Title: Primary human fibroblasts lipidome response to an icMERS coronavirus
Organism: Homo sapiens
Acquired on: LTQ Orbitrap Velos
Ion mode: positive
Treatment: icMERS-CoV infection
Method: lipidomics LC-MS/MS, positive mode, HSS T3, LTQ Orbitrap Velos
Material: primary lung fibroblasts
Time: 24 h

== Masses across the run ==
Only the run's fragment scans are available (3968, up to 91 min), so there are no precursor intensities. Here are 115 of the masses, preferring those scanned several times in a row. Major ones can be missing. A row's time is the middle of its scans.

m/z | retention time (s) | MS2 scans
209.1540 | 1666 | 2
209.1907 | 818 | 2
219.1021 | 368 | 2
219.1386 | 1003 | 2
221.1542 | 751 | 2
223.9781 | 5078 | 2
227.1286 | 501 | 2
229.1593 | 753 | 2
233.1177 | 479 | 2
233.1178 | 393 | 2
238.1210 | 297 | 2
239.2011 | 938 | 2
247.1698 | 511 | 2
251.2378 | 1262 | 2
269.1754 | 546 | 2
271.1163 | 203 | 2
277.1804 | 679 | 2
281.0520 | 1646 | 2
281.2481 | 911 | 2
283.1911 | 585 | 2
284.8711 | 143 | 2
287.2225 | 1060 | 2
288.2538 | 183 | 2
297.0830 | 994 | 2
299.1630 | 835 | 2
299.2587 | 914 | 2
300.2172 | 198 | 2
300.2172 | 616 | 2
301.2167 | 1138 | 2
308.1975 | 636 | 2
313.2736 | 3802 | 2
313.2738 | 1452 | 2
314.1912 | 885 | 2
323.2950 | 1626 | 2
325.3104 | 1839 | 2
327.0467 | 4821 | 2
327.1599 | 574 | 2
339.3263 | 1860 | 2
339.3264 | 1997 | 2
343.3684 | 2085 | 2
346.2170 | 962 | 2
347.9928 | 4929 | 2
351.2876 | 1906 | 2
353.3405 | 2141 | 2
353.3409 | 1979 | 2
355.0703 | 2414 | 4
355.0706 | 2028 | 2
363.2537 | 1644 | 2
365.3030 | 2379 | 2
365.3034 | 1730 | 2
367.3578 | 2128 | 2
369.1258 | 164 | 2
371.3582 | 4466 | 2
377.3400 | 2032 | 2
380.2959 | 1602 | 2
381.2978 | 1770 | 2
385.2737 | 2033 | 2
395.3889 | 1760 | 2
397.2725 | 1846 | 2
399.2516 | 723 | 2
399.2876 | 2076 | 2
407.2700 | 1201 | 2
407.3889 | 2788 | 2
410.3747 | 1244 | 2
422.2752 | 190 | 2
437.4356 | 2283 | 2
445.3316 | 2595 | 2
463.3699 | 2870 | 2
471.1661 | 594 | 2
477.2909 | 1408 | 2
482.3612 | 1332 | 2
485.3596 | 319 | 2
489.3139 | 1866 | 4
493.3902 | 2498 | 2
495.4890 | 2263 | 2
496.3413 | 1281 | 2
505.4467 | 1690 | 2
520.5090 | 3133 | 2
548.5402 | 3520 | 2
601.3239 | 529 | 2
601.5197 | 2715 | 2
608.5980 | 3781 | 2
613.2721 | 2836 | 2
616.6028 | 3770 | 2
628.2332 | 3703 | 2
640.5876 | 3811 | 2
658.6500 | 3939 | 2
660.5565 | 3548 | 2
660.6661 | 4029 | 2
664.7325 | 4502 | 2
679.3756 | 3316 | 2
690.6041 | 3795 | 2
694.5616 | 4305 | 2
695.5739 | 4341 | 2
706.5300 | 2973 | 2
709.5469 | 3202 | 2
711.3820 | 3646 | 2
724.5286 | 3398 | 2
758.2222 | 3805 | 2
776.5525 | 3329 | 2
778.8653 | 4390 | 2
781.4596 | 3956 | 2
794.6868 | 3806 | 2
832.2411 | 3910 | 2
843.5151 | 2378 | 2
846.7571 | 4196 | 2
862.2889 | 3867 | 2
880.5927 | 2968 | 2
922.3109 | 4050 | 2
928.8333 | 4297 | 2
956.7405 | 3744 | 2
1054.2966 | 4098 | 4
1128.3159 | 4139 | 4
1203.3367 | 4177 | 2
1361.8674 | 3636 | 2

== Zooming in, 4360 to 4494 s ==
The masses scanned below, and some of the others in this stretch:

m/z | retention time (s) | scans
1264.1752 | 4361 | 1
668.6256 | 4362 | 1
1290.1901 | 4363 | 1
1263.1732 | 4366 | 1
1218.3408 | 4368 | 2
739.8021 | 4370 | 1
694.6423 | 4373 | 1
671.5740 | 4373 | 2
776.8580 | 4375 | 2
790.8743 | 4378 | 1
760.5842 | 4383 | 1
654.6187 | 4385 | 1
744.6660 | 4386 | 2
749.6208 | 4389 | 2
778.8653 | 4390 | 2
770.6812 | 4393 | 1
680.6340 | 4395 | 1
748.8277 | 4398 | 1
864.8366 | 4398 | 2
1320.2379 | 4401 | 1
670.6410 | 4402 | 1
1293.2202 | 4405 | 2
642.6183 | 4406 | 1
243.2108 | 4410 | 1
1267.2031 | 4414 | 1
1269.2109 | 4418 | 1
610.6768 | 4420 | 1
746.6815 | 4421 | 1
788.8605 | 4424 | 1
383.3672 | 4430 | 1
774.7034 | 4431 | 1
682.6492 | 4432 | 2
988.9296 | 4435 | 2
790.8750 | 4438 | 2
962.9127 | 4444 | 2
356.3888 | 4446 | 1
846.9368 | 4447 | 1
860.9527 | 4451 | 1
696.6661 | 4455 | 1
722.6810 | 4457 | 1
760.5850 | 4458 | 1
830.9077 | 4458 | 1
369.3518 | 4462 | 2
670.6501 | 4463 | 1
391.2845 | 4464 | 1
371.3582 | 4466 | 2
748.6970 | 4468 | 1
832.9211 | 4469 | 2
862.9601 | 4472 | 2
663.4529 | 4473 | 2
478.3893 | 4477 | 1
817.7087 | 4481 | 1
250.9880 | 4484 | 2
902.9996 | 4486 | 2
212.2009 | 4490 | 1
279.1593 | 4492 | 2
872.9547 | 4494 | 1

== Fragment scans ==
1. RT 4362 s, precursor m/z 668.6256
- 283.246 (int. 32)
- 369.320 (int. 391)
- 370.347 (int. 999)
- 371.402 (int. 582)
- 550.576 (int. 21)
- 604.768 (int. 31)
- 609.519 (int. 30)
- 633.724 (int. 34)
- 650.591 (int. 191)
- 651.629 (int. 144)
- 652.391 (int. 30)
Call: Tentative composition C45H80NO2+. The selected precursor is its M+2 isotope peak. Estimated probability 0.74.

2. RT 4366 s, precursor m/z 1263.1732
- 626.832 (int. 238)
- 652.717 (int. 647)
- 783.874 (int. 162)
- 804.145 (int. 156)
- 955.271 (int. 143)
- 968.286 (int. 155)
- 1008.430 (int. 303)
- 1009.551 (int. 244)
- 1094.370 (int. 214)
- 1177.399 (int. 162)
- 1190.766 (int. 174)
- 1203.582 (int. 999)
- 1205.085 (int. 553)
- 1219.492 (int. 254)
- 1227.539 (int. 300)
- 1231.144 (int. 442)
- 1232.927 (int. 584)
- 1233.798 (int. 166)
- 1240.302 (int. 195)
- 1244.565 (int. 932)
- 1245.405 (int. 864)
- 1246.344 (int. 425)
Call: Tentative composition C86H152NO4+. Another ion of the same compound would help confirm this.

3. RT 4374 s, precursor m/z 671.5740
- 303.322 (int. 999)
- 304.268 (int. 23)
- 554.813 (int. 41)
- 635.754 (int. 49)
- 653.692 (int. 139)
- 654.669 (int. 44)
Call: The ion is C45H76NaO2+. A better scan would help confirm this. Some main peaks are unassigned, so the spectrum may be mixed.

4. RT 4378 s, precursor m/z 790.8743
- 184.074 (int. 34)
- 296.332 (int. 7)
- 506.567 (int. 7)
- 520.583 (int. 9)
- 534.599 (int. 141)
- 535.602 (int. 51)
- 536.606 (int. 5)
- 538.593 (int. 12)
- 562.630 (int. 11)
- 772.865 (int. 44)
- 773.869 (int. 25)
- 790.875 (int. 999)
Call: [M+H]+ of C54H111NO; a weak lead is N,N-dioctadecyloctadecan-1-amine oxide, CCCCCCCCCCCCCCCCCC[N+]([O-])(CCCCCCCCCCCCCCCCCC)CCCCCCCCCCCCCCCCCC or something close to it. Estimated probability 0.60.
Assigned peaks:
790.875 precursor
772.865 C54H110N+
562.630 C39H80N+
538.593 C36H76NO+
534.599 C37H76N+
520.583 C36H74N+
506.567 C35H72N+
296.332 C20H42N+

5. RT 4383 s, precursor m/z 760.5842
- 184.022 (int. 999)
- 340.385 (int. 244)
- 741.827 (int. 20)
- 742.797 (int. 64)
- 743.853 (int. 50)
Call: Tentative composition C42H83NO8P+. A better scan would help confirm this.

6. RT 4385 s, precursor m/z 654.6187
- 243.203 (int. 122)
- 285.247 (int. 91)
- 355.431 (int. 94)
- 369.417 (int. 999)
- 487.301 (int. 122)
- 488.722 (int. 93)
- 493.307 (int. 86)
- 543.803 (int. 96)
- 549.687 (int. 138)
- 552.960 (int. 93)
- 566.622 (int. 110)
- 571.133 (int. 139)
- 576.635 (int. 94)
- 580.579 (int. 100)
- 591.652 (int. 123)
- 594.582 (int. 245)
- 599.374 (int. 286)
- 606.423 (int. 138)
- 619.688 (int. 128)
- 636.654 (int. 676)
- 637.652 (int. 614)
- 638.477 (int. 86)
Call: Tentative composition C44H80NO2+. A better scan would help confirm this.

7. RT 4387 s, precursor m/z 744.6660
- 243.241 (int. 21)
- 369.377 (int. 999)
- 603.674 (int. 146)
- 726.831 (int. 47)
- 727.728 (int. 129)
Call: The ion is C51H86NO2+. A better scan would help confirm this. Some main peaks are unassigned, so the spectrum may be mixed.

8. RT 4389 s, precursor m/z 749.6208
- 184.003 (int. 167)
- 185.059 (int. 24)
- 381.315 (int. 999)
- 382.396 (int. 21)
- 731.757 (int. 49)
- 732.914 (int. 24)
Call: Tentatively the lipid CE 24:5 (C51H82O2, [M+Na]+). Another ion of the same compound would help confirm this. Estimated probability 0.52.
Assigned peaks:
381.315 C27H41O+

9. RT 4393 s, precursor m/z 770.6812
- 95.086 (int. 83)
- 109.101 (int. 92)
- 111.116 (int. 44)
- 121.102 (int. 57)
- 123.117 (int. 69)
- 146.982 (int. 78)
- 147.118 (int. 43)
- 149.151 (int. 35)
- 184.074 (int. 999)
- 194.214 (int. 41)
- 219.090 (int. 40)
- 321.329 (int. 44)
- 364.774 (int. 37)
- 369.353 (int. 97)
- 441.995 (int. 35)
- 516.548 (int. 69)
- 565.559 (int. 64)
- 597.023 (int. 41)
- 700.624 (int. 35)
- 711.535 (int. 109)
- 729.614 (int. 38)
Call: Small ions: 123.117 C9H15+, 121.102 C9H13+, 109.101 C8H13+, 95.086 C7H11+.

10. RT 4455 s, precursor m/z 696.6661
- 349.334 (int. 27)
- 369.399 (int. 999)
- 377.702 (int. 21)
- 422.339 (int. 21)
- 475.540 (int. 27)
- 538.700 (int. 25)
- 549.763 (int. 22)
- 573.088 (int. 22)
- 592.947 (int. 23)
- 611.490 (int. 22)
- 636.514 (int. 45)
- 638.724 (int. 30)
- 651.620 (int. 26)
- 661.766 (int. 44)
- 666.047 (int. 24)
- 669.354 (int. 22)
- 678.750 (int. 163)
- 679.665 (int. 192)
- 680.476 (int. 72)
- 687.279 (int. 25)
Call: C47H86NO2+; most likely C47H82O2 as [M+NH4]+. No structure assigned.

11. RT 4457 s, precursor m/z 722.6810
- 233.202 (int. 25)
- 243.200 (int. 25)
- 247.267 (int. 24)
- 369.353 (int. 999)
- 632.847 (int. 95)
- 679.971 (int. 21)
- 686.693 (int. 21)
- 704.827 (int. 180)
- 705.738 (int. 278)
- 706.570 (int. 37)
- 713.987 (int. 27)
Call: [M+NH4]+ of CE 22:2, C49H84O2 (rule-based lipid annotation).
Assigned peaks:
369.353 C27H45+

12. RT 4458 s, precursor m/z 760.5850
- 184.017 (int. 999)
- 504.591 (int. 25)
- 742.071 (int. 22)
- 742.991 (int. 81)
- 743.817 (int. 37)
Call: Likely the lipid PC 34:1 (C42H82NO8P, [M+H]+). A better scan would help confirm this. Estimated probability 0.71.
Assigned peaks:
184.017 C7H7NO3P+

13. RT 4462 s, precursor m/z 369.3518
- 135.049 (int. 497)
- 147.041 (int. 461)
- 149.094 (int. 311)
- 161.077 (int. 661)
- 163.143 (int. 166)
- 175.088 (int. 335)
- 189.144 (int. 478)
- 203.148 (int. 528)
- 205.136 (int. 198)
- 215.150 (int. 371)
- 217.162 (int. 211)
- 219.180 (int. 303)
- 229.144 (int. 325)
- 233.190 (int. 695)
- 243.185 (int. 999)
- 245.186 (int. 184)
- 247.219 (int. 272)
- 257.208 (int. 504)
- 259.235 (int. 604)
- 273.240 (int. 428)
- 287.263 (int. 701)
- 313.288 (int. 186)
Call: The ion is C27H45+. A better scan would help confirm this. Some main peaks are unassigned, so the spectrum may be mixed.

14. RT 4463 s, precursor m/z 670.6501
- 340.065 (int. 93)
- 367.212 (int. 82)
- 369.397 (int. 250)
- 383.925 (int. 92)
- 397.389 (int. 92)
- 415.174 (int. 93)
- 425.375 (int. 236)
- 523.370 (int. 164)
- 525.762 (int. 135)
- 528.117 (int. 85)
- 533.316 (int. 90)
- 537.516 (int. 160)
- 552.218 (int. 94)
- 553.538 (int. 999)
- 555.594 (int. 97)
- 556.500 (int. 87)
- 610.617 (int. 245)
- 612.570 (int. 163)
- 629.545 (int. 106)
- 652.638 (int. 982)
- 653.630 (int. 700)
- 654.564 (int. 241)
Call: Tentative composition C45H84NO2+.

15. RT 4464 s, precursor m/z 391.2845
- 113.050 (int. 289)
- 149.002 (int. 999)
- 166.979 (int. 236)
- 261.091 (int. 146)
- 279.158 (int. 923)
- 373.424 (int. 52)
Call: C24H39O4+; most likely C24H38O4 as [M+H]+. No structure assigned. Some main peaks are unassigned, so the spectrum may be mixed.

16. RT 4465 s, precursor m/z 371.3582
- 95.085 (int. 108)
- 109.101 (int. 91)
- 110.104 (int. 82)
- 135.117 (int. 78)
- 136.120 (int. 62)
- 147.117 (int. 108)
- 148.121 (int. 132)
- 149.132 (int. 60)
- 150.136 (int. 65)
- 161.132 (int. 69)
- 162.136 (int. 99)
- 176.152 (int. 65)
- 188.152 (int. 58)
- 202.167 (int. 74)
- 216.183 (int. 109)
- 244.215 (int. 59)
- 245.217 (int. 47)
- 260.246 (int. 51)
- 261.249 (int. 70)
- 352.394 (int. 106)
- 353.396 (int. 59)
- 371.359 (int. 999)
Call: Tentative composition C27H45+. The selected precursor is its M+2 isotope peak.

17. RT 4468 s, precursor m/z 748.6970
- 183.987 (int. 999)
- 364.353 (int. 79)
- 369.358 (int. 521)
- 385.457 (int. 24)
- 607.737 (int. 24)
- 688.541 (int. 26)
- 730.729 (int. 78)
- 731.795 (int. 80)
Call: Tentative composition C51H90NO2+. A better scan would help confirm this. Some main peaks are unassigned, so the spectrum may be mixed.

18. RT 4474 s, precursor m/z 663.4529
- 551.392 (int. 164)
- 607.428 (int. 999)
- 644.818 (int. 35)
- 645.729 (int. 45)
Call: Likely Tris(2,4-di-tert-butylphenyl)phosphate, CC(C)(C)c1ccc(OP(=O)(Oc2ccc(C(C)(C)C)cc2C(C)(C)C)Oc2ccc(C(C)(C)C)cc2C(C)(C)C)c(C(C)(C)C)c1 (C42H63O4P, [M+H]+). A better scan would help confirm this. Estimated probability 0.74.
Assigned peaks:
607.428 C39H60O3P+
Candidates for C42H63O4P [M+H]+, with the chance of each:
Tris(2,4-di-tert-butylphenyl)phosphate, CC(C)(C)c1ccc(OP(=O)(Oc2ccc(C(C)(C)C)cc2C(C)(C)C)Oc2ccc(C(C)(C)C)cc2C(C)(C)C)c(C(C)(C)C)c1, p=0.74
tris(3,5-ditert-butylphenyl) phosphate, CC(C)(C)c1cc(OP(=O)(Oc2cc(C(C)(C)C)cc(C(C)(C)C)c2)Oc2cc(C(C)(C)C)cc(C(C)(C)C)c2)cc(C(C)(C)C)c1, p=0.04
none of these, p=0.22

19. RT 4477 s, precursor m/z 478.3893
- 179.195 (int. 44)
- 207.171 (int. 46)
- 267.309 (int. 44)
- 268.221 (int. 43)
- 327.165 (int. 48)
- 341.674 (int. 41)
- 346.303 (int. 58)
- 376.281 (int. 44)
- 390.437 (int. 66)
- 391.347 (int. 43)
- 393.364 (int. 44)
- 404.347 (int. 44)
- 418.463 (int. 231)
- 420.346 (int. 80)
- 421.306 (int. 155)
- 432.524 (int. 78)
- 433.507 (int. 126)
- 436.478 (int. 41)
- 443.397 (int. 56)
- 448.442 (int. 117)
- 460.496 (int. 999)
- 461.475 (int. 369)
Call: Tentative composition C29H52NO4+. A better scan would help confirm this. Some main peaks are unassigned, so the spectrum may be mixed.

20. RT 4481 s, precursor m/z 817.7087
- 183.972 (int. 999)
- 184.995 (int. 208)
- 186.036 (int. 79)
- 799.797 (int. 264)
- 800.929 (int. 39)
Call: Tentative composition C47H96N2O6P+. The selected precursor is its M+2 isotope peak.

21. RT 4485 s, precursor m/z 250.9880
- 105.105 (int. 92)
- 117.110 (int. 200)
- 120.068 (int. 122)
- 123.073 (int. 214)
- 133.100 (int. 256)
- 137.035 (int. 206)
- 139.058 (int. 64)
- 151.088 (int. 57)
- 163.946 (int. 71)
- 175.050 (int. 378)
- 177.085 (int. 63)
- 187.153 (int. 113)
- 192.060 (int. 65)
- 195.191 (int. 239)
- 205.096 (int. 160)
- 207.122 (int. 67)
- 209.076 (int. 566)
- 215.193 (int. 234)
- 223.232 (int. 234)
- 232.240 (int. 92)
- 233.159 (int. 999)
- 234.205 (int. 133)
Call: Reads as inorganic or metal-containing ion. A better scan would help confirm this. Estimated probability 0.78.

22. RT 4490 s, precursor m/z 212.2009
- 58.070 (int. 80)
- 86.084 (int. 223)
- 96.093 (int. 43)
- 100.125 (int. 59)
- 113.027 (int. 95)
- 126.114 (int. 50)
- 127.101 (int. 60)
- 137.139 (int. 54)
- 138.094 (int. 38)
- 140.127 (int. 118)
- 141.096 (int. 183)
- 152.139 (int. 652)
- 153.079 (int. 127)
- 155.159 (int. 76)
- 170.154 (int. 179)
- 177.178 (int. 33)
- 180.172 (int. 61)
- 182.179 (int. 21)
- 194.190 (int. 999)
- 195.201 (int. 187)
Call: The ion is C13H26NO+. Some main peaks are unassigned, so the spectrum may be mixed.

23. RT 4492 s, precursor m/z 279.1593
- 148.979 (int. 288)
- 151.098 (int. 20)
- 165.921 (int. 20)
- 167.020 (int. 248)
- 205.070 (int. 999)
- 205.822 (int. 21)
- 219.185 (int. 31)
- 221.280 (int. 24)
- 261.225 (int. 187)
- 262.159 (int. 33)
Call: The ion is C16H23O4+. A better scan would help confirm this. Some main peaks are unassigned, so the spectrum may be mixed.

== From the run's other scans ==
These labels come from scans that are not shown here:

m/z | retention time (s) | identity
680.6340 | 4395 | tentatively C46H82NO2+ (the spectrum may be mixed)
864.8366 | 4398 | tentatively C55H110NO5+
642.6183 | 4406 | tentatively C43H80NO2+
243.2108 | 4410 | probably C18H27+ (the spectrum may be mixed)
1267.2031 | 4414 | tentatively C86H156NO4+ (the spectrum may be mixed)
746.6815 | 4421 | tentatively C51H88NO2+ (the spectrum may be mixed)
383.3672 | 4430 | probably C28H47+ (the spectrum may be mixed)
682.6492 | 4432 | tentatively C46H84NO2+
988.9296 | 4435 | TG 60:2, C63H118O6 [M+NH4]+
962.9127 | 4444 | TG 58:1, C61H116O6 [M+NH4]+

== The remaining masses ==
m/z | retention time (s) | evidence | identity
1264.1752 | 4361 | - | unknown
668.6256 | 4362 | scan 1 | perhaps an isotope peak of C45H80NO2+
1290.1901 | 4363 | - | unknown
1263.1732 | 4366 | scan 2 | tentatively C86H152NO4+
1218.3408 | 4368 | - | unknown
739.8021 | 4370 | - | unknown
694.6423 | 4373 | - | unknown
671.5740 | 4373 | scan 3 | probably C45H76NaO2+ (the spectrum may be mixed)
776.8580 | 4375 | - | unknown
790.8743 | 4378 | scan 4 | tentatively N,N-dioctadecyloctadecan-1-amine oxide or an isomer, C54H111NO [M+H]+, usually a lab contaminant
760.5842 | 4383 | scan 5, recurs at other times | tentatively C42H83NO8P+ (perhaps background, or a peak's tail)
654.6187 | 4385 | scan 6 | tentatively C44H80NO2+
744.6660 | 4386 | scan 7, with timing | probably [M+NH4]+ of the molecule that gives 749.6208 (tentatively CE 24:5)
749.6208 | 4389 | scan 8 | tentatively CE 24:5, C51H82O2 [M+Na]+
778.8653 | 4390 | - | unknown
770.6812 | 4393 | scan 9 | unknown
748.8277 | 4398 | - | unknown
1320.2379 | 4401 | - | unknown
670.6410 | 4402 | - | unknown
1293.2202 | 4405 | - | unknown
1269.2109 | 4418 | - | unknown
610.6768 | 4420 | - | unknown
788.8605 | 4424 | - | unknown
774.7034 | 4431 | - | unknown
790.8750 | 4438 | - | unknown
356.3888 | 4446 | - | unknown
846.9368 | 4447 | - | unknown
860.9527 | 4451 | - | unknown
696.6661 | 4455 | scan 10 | probably C47H82O2 [M+NH4]+
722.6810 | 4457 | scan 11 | CE 22:2, C49H84O2 [M+NH4]+
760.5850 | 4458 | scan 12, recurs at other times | likely PC 34:1, C42H82NO8P [M+H]+ (perhaps background, or a peak's tail)
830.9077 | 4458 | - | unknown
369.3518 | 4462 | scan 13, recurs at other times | probably C27H45+ (the spectrum may be mixed) (perhaps background, or a peak's tail)
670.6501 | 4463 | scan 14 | tentatively C45H84NO2+
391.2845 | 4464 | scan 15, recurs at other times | probably C24H38O4 [M+H]+ (the spectrum may be mixed) (perhaps background, or a peak's tail)
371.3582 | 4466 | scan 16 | perhaps an isotope peak of C27H45+
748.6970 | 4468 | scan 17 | tentatively C51H90NO2+ (the spectrum may be mixed)
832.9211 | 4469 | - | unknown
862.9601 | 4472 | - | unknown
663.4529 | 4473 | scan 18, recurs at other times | likely Tris(2,4-di-tert-butylphenyl)phosphate, C42H63O4P [M+H]+, usually a lab contaminant (perhaps background, or a peak's tail)
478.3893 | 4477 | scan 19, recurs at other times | tentatively C29H52NO4+ (the spectrum may be mixed) (perhaps background, or a peak's tail)
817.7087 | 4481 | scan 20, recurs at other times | perhaps an isotope peak of C47H96N2O6P+ (perhaps background, or a peak's tail)
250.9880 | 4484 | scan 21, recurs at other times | probably an inorganic or metal-containing ion (perhaps background, or a peak's tail)
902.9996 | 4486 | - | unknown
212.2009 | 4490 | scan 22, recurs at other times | probably C13H26NO+ (the spectrum may be mixed) (perhaps background, or a peak's tail)
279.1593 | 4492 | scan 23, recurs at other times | probably C16H23O4+ (the spectrum may be mixed) (perhaps background, or a peak's tail)
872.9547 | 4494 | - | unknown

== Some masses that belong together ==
- At 4389 s, 2 masses probably come from one molecule, tentatively CE 24:5 (C51H82O2): 749.6208 [M+Na]+ and 744.6660 [M+NH4]+.